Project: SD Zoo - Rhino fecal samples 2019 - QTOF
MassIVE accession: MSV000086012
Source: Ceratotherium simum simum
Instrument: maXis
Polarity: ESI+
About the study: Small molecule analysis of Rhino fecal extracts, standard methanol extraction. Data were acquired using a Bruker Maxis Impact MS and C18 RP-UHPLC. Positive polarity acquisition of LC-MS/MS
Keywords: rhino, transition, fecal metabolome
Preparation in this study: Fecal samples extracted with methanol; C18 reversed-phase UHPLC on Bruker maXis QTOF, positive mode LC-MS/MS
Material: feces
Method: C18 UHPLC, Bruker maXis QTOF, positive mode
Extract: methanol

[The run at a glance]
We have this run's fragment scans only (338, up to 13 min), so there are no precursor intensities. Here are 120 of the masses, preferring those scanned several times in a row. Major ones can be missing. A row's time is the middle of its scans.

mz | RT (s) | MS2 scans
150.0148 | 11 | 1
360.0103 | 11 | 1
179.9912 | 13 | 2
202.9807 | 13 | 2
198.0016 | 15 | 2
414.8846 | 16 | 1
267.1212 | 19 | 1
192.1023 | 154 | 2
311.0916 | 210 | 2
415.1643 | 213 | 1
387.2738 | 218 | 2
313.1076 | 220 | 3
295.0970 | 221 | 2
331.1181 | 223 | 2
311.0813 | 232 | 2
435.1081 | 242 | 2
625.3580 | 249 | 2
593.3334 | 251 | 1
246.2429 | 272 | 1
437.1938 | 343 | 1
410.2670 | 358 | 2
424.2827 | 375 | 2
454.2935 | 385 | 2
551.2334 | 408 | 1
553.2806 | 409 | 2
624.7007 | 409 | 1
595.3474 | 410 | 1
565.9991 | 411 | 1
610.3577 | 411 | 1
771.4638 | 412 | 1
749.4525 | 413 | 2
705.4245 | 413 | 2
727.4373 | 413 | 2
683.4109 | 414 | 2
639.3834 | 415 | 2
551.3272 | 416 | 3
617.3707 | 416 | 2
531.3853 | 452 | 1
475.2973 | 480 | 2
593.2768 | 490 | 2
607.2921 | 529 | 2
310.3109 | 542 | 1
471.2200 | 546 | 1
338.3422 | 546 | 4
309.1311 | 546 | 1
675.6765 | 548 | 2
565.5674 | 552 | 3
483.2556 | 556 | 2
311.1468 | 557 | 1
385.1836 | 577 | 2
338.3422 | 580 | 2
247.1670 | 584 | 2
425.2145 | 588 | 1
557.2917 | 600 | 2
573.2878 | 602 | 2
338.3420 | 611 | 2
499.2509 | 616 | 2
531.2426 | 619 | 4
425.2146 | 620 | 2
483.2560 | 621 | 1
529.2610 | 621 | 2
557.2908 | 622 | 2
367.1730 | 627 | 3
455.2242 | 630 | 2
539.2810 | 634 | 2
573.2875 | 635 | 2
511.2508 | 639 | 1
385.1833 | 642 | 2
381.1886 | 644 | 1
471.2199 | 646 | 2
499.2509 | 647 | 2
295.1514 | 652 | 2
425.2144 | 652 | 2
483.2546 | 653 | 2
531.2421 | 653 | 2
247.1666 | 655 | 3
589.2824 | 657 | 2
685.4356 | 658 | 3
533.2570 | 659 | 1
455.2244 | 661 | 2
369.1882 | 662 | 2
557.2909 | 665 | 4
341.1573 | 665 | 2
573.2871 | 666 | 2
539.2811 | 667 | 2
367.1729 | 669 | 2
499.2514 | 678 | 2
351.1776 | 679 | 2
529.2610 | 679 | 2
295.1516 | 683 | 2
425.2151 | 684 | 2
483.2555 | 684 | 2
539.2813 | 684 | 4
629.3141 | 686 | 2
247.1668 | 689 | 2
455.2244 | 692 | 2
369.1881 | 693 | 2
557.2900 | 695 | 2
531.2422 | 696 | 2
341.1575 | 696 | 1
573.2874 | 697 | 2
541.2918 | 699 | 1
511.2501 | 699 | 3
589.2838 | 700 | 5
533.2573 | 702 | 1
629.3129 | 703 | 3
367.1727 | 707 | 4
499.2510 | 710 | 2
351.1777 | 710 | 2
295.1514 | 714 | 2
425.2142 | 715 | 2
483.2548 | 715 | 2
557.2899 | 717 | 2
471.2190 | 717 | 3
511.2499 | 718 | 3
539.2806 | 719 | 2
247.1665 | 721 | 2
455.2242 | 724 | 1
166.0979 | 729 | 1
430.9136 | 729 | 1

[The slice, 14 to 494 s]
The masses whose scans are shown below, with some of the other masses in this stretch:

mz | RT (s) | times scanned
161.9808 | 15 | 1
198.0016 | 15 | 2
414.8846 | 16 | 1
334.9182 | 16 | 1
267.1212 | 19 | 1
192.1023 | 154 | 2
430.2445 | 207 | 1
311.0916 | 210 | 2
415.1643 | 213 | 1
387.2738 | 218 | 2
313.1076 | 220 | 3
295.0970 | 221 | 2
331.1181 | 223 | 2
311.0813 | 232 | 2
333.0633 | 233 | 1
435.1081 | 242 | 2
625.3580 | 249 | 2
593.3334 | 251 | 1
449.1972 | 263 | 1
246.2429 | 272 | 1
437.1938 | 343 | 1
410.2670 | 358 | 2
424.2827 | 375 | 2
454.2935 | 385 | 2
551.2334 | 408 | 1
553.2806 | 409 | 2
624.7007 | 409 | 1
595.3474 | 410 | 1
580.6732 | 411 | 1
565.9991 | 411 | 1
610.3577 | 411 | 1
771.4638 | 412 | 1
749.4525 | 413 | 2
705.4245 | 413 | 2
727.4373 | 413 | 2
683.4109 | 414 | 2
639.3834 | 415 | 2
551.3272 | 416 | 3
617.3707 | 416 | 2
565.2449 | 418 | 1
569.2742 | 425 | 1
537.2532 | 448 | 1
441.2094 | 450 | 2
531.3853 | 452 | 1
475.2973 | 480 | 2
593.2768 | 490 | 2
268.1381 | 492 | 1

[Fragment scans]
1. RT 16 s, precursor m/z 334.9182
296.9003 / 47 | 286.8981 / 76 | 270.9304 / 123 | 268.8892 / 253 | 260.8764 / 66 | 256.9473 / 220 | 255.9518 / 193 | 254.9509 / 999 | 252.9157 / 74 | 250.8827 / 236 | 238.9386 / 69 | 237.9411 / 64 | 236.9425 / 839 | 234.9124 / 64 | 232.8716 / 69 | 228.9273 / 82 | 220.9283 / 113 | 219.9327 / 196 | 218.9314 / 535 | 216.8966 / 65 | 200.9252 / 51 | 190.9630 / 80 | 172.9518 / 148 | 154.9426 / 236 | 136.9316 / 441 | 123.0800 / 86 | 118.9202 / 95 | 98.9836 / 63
Reads as inorganic or metal-containing ion.

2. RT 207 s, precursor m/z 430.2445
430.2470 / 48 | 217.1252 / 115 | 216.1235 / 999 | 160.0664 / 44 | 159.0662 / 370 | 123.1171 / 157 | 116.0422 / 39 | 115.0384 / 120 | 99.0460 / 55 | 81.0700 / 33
Likely COC(=O)CCC(=O)OCCN1C(C)(C)CC(OC(=O)CCC(=O)OC)CC1(C)C (C21H35NO8, [M+H]+). Class: Carboxylic acids and derivatives.
Peaks: 430.2470 = C21H36NO8+ (precursor); 216.1235 = C10H18NO4+; 159.0662 = C7H11O4+; 123.1171 = C9H15+; 115.0384 = C5H7O3+
Candidates for C21H35NO8 [M+H]+, with the chance of each: COC(=O)CCC(=O)OCCN1C(C)(C)CC(OC(=O)CCC(=O)OC)CC1(C)C 0.78; none of these 0.22

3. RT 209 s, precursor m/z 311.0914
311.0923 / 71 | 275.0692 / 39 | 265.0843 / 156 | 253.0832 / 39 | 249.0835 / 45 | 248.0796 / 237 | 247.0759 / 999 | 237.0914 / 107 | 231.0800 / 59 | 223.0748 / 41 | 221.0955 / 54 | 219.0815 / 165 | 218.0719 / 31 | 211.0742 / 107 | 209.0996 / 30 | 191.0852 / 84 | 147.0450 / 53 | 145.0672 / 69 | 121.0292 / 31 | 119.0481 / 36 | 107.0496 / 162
Likely formula C18H14O5 ([M+H]+, ion C18H15O5+).
Peaks: 311.0923 = C18H15O5+ (precursor); 265.0843 = C17H13O3+ loss of CH2O2; 247.0759 = C17H11O2+ loss of CH2O2 + H2O; 237.0914 = C16H13O2+ loss of C2H2O3; 231.0800 = C17H11O+ loss of CH4O4; 223.0748 = C15H11O2+ loss of C3H4O3; 221.0955 = C16H13O+ loss of C2H2O4; 219.0815 = C16H11O+ loss of C2H4O4; 211.0742 = C14H11O2+; 191.0852 = C15H11+; 147.0450 = C9H7O2+; 107.0496 = C7H7O+

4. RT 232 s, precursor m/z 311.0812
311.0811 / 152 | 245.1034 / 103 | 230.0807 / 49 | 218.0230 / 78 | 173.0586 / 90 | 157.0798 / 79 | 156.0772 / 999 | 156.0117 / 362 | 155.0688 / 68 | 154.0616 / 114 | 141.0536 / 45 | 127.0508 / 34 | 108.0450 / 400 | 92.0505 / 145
Likely Sulfadimethoxine, COc1cc(NS(=O)(=O)c2ccc(N)cc2)nc(OC)n1 (C12H14N4O4S, [M+H]+). Class: Benzene and substituted derivatives.
Peaks: 311.0811 = C12H15N4O4S+ (precursor); 245.1034 = C12H13N4O2+ loss of H2O2S; 218.0230 = C6H8N3O4S+ loss of C6H7N; 156.0772 = C6H10N3O2+; 156.0117 = C6H6NO2S+; 154.0616 = C6H8N3O2+; 108.0450 = C6H6NO+; 92.0505 = C6H6N+
Candidates for C12H14N4O4S [M+H]+, with the chance of each: Sulfadimethoxine, COc1cc(NS(=O)(=O)c2ccc(N)cc2)nc(OC)n1 0.79; sulphamoprine, COc1cc(OC)nc(NS(=O)(=O)c2ccc(N)cc2)n1 0.09; Sulfadoxine, COc1ncnc(NS(=O)(=O)c2ccc(N)cc2)c1OC 0.05; none of these 0.07

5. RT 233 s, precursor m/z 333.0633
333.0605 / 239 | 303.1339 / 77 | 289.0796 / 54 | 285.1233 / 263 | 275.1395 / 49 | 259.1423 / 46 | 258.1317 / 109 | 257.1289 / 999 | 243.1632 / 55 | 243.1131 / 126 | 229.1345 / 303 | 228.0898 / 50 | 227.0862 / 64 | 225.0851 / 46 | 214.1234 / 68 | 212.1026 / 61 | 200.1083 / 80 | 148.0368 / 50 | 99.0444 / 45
Appears at about the same time as scan 4, and together they fit one molecule, C12H14N4O4S, as [M+H]+ there and [M+Na]+ here. That would make the ion C12H14N4NaO4S+.

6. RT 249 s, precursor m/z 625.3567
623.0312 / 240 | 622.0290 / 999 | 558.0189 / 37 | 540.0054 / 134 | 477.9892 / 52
Ion formula C34H49N4O7+; adduct and structure open. A better scan would help confirm this. Much of the strong signal is not assigned to this ion.

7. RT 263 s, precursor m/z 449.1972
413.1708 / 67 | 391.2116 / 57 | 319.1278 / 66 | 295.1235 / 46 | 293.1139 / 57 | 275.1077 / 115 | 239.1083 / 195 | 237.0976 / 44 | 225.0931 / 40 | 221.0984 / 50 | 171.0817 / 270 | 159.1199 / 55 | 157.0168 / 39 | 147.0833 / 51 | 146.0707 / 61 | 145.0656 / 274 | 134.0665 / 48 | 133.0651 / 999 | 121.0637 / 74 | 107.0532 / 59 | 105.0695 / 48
Likely formula C27H28O6 ([M+H]+, ion C27H29O6+).
Peaks: 275.1077 = C19H15O2+; 239.1083 = C16H15O2+; 171.0817 = C12H11O+; 145.0656 = C10H9O+; 133.0651 = C9H9O+; 105.0695 = C8H9+

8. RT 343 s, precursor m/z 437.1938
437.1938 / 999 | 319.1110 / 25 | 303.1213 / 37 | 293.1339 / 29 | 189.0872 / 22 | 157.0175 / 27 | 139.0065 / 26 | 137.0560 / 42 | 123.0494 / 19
Ion formula C24H30NaO6+; adduct and structure open. A better scan would help confirm this.

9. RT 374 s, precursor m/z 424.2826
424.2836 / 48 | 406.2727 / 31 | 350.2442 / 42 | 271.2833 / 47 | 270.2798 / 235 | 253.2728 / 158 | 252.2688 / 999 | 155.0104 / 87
Probably LPE O-15:1, C20H42NO6P, as [M+H]+.
Peaks: 424.2836 = C20H43NO6P+ (precursor); 350.2442 = C17H37NO4P+ loss of C3H6O2; 270.2798 = C17H36NO+; 252.2688 = C17H34N+; 155.0104 = C3H8O5P+

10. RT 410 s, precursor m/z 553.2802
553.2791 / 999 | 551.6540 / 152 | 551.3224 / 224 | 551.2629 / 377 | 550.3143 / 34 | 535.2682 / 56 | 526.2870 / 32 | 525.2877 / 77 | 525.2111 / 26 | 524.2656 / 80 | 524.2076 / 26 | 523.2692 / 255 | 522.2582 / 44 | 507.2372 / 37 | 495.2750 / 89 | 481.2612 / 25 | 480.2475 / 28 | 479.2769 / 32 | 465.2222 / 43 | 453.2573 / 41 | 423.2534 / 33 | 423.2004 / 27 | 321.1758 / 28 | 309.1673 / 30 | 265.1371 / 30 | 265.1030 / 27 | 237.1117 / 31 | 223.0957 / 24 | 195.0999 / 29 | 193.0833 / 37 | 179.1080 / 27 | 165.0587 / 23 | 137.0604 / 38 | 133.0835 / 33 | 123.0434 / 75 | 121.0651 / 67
Ion formula probably C30H42NaO8+. A better scan would help confirm this.

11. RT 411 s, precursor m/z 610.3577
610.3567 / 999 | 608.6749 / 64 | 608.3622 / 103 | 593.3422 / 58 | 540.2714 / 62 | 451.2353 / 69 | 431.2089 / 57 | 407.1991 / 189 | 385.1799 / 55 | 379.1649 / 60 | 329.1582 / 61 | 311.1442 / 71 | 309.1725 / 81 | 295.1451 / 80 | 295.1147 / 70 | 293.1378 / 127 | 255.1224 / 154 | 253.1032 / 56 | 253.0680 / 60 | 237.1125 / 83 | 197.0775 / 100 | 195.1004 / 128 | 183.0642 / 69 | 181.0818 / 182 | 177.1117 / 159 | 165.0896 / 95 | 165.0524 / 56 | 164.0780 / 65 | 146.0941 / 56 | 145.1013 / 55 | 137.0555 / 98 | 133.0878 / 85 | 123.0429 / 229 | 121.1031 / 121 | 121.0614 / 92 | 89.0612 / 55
Low-mass fragments fit 145.1013 C11H13+.

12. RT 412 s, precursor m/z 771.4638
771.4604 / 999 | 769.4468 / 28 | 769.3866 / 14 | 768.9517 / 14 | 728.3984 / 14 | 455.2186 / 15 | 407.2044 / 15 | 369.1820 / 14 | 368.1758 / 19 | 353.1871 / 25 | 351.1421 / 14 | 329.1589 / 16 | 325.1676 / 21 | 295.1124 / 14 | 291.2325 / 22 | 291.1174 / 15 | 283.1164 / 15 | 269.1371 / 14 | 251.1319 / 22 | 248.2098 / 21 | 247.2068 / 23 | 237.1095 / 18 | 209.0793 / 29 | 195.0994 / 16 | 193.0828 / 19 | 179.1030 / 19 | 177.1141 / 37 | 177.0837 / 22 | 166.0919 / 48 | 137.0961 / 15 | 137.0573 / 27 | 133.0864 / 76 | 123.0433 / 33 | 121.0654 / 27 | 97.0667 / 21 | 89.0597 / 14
Low-mass fragments fit 89.0597 C4H9O2+. Commonly read as 89.0597 (polyethylene glycol unit), though other structures fit.

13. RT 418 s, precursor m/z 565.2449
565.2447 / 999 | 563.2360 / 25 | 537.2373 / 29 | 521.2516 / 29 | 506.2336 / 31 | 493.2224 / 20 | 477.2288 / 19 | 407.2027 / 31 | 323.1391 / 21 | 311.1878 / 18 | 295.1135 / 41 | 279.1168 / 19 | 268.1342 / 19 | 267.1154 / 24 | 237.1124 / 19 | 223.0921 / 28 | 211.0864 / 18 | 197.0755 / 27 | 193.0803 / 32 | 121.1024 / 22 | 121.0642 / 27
Likely formula C33H32N4O5 ([M+H]+, ion C33H33N4O5+). A better scan would help confirm this.
Peaks: 565.2447 = C33H33N4O5+ (precursor); 521.2516 = C32H33N4O3+ loss of CO2; 493.2224 = C30H29N4O3+ loss of C3H4O2; 477.2288 = C30H29N4O2+ loss of C3H4O3; 407.2027 = C29H27O2+; 323.1391 = C19H19N2O3+; 295.1135 = C22H15O+; 279.1168 = C22H15+; 268.1342 = C17H18NO2+; 211.0864 = C13H11N2O+; 121.1024 = C9H13+
Candidates for C33H32N4O5 [M+H]+, with the chance of each: C=CC1=C(C)c2nc1cc1[nH]c(cc3nc(cc4[nH]c([o+]2)c(C=C)c4C)C(C)=C3CCC(=O)O)c(CCC(=O)[O-])c1C 0.16; C=Cc1c(C)c2cc3nc(c4c5nc(cc6[nH]c(cc1[nH]2)c(C)c6CC)C(C)=C5C(=O)OC(=O)C4)C(CCC(=O)O)C3 0.03; none of these 0.81

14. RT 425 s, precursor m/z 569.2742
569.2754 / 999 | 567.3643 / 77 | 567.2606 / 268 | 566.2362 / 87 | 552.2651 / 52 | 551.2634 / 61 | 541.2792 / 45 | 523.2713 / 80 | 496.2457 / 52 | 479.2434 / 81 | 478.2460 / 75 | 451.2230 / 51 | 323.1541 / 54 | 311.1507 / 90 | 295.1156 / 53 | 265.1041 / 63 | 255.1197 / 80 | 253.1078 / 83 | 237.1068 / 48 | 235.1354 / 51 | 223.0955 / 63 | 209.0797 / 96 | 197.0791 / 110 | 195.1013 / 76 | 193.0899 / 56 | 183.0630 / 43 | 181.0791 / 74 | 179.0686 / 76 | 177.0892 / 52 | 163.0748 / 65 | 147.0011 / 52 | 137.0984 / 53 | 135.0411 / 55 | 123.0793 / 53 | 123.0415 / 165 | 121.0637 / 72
Ion formula probably C33H37N4O5+. A better scan would help confirm this.
Peaks: 569.2754 = C33H37N4O5+ (precursor); 551.2634 = C33H35N4O4+ loss of H2O; 541.2792 = C32H37N4O4+ loss of CO; 523.2713 = C32H35N4O3+ loss of CH2O2; 496.2457 = C32H34NO4+ loss of CH3N3O; 479.2434 = C30H31N4O2+ loss of C3H6O3; 451.2230 = C26H31N2O5+; 323.1541 = C23H19N2+; 311.1507 = C17H19N4O2+; 163.0748 = C10H11O2+; 135.0411 = C3H7N2O4+

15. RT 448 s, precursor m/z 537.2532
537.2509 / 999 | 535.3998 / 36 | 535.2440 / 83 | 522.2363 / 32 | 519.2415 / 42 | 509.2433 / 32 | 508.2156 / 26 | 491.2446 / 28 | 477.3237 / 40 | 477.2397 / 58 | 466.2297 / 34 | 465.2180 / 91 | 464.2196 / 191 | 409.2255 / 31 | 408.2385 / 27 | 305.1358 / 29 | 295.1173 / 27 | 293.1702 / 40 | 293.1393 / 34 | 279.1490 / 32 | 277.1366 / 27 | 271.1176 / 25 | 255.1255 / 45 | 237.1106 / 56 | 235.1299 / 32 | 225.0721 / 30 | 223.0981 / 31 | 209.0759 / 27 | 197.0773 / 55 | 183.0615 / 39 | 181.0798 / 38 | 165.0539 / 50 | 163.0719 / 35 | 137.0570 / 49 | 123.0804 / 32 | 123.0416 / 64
Ion formula probably C32H33N4O4+. A better scan would help confirm this.
Peaks: 519.2415 = C32H31N4O3+ loss of H2O; 491.2446 = C31H31N4O2+ loss of CH2O2; 465.2180 = C30H29N2O3+ loss of C2H4N2O; 464.2196 = C31H30NO3+ loss of CH3N3O; 295.1173 = C16H15N4O2+; 293.1393 = C17H17N4O+; 279.1490 = C18H19N2O+; 271.1176 = C14H15N4O2+; 163.0719 = C5H11N2O4+; 123.0804 = C8H11O+
Candidates for C32H32N4O4 [M+H]+, with the chance of each: C=Cc1c(C)c2cc3nc(cc4[nH]c(cc5nc(cc1[nH]2)C(C)=C5CC)c(C)c4C(=O)O)C(CCC(=O)O)=C3C 0.07; CCC1=C(C)C2=CC3=NC(=CC4=NC(=CC5=NC(=CC1=N2)C(C)=C5)C(C)=C4CCC(=O)O)C(CCC(=O)O)=C3C 0.04; none of these 0.89

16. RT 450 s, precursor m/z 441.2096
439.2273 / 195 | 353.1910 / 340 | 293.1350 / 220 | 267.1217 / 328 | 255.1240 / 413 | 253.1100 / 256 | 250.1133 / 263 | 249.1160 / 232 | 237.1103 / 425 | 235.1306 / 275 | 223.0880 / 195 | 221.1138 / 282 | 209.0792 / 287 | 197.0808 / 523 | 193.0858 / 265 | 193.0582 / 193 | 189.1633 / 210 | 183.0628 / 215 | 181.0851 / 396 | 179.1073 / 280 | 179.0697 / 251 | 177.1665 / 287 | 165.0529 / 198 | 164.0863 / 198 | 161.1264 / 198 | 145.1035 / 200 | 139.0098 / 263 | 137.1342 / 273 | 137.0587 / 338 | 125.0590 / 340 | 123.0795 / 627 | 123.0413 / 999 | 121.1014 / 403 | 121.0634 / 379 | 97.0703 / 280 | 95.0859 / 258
Likely formula C20H34O9 ([M+Na]+, ion C20H34NaO9+). A better scan would help confirm this.
Peaks: 353.1910 = C17H30NaO6+ loss of C3H4O3; 293.1350 = C14H22NaO5+; 221.1138 = C11H18NaO3+; 189.1633 = C14H21+; 179.1073 = C11H15O2+; 125.0590 = C7H9O2+; 123.0795 = C8H11O+; 121.1014 = C9H13+; 95.0859 = C7H11+

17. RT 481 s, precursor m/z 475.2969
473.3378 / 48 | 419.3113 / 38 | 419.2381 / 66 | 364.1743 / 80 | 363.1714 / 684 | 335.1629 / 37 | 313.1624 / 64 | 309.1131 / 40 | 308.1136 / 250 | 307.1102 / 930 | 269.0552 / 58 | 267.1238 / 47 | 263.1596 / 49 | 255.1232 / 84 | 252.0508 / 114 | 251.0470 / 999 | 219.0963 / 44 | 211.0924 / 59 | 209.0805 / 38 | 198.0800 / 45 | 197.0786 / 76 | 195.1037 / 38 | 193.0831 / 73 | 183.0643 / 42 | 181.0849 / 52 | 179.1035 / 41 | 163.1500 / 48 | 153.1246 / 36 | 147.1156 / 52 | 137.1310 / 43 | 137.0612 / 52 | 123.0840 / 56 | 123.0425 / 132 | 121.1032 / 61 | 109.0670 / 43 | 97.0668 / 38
Likely formula C28H43O4P ([M+H]+, ion C28H44O4P+). Class: Organic phosphoric acids and derivatives.
Peaks: 419.2381 = C24H36O4P+ loss of C4H8; 363.1714 = C20H28O4P+; 307.1102 = C16H20O4P+; 251.0470 = C12H12O4P+

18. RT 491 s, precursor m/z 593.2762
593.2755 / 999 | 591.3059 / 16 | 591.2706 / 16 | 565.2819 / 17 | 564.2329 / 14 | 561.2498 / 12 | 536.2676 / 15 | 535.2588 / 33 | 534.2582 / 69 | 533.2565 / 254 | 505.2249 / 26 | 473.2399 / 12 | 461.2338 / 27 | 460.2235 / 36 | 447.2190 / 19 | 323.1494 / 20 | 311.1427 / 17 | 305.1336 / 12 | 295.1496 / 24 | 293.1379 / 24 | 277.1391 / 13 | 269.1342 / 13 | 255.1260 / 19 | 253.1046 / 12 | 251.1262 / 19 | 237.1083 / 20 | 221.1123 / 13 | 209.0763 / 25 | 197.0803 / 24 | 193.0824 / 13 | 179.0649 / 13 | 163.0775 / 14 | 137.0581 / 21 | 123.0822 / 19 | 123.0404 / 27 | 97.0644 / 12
Ion formula probably C32H42NaO9+. A better scan would help confirm this.
Peaks: 565.2819 = C31H42NaO8+ loss of CO; 561.2498 = C31H38NaO8+ loss of CH4O; 533.2565 = C32H37O7+; 505.2249 = C30H33O7+; 447.2190 = C28H31O5+; 305.1336 = C24H17+; 277.1391 = C14H22NaO4+; 253.1046 = C11H18NaO5+; 97.0644 = C6H9O+

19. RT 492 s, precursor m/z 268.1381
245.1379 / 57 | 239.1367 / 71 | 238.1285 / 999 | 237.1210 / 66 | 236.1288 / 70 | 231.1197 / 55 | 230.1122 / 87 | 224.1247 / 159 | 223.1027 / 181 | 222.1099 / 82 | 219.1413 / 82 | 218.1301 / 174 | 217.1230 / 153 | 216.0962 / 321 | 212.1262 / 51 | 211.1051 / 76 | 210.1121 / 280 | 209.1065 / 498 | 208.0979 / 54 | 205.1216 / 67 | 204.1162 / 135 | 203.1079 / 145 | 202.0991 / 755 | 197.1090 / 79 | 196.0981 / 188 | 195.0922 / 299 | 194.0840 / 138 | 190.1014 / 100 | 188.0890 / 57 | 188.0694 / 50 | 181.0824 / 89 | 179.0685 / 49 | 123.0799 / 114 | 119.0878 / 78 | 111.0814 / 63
Neutral losses: CH2O to 238.1285. Low-mass fragments fit 111.0814 C7H11O+.

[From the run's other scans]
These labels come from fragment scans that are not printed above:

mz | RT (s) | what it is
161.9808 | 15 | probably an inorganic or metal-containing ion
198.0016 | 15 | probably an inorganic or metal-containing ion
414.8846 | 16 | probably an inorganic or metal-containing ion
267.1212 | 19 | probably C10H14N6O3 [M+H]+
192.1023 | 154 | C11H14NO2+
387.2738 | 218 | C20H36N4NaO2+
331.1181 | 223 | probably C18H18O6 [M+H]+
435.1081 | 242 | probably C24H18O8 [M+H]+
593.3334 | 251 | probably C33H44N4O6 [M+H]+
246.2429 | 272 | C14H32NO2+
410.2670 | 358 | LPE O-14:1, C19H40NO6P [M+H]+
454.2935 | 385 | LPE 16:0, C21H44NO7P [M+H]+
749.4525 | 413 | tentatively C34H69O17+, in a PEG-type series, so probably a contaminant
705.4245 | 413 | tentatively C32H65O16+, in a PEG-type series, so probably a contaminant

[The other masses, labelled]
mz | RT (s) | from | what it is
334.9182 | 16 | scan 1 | probably an inorganic or metal-containing ion
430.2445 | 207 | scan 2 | likely COC(=O)CCC(=O)OCCN1C(C)(C)CC(OC(=O)CCC(=O)OC)CC1(C)C, C21H35NO8 [M+H]+, usually a lab contaminant
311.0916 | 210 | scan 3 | probably C18H14O5 [M+H]+
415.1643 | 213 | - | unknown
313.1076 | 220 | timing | probably [M+H-H2O]+ of the molecule that gives 331.1181 (C18H18O6)
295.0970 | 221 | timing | probably [M+H-2H2O]+ of the molecule that gives 331.1181 (C18H18O6)
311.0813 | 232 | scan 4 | likely Sulfadimethoxine, C12H14N4O4S [M+H]+, often an added standard
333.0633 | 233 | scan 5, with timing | probably [M+Na]+ of the molecule that gives 311.0813 (likely Sulfadimethoxine), often an added standard
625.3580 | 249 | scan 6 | probably C34H49N4O7+ (the spectrum may be mixed)
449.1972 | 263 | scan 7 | probably C27H28O6 [M+H]+
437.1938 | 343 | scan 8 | probably C24H30NaO6+
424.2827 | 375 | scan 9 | likely LPE O-15:1, C20H42NO6P [M+H]+
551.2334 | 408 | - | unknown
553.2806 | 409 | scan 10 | tentatively C30H42NaO8+
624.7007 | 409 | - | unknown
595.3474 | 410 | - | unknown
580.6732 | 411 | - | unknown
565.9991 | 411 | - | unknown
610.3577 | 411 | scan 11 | unknown
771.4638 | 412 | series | probably a PEG-type polymer or detergent, one of a series with steps of C2H4O
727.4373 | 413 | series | probably a PEG-type polymer or detergent, one of a series with steps of C2H4O
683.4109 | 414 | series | probably a PEG-type polymer or detergent, one of a series with steps of C2H4O
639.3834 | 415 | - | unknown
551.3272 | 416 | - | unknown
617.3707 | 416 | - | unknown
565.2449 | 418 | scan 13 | probably C33H32N4O5 [M+H]+
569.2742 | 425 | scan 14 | tentatively C33H37N4O5+
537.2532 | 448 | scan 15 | tentatively C32H33N4O4+
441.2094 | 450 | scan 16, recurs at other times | probably C20H34O9 [M+Na]+ (perhaps background, or a peak's tail)
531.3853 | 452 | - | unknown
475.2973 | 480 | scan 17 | probably C28H43O4P [M+H]+
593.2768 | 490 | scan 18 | tentatively C32H42NaO9+
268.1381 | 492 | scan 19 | unknown

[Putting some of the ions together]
- At 223 s, 3 masses probably come from one molecule, C18H18O6: 331.1181 [M+H]+, 313.1076 [M+H-H2O]+ and 295.0970 [M+H-2H2O]+.
- At 232 s, 2 masses probably come from one molecule, likely Sulfadimethoxine (C12H14N4O4S), often an added standard: 311.0813 [M+H]+ and 333.0633 [M+Na]+.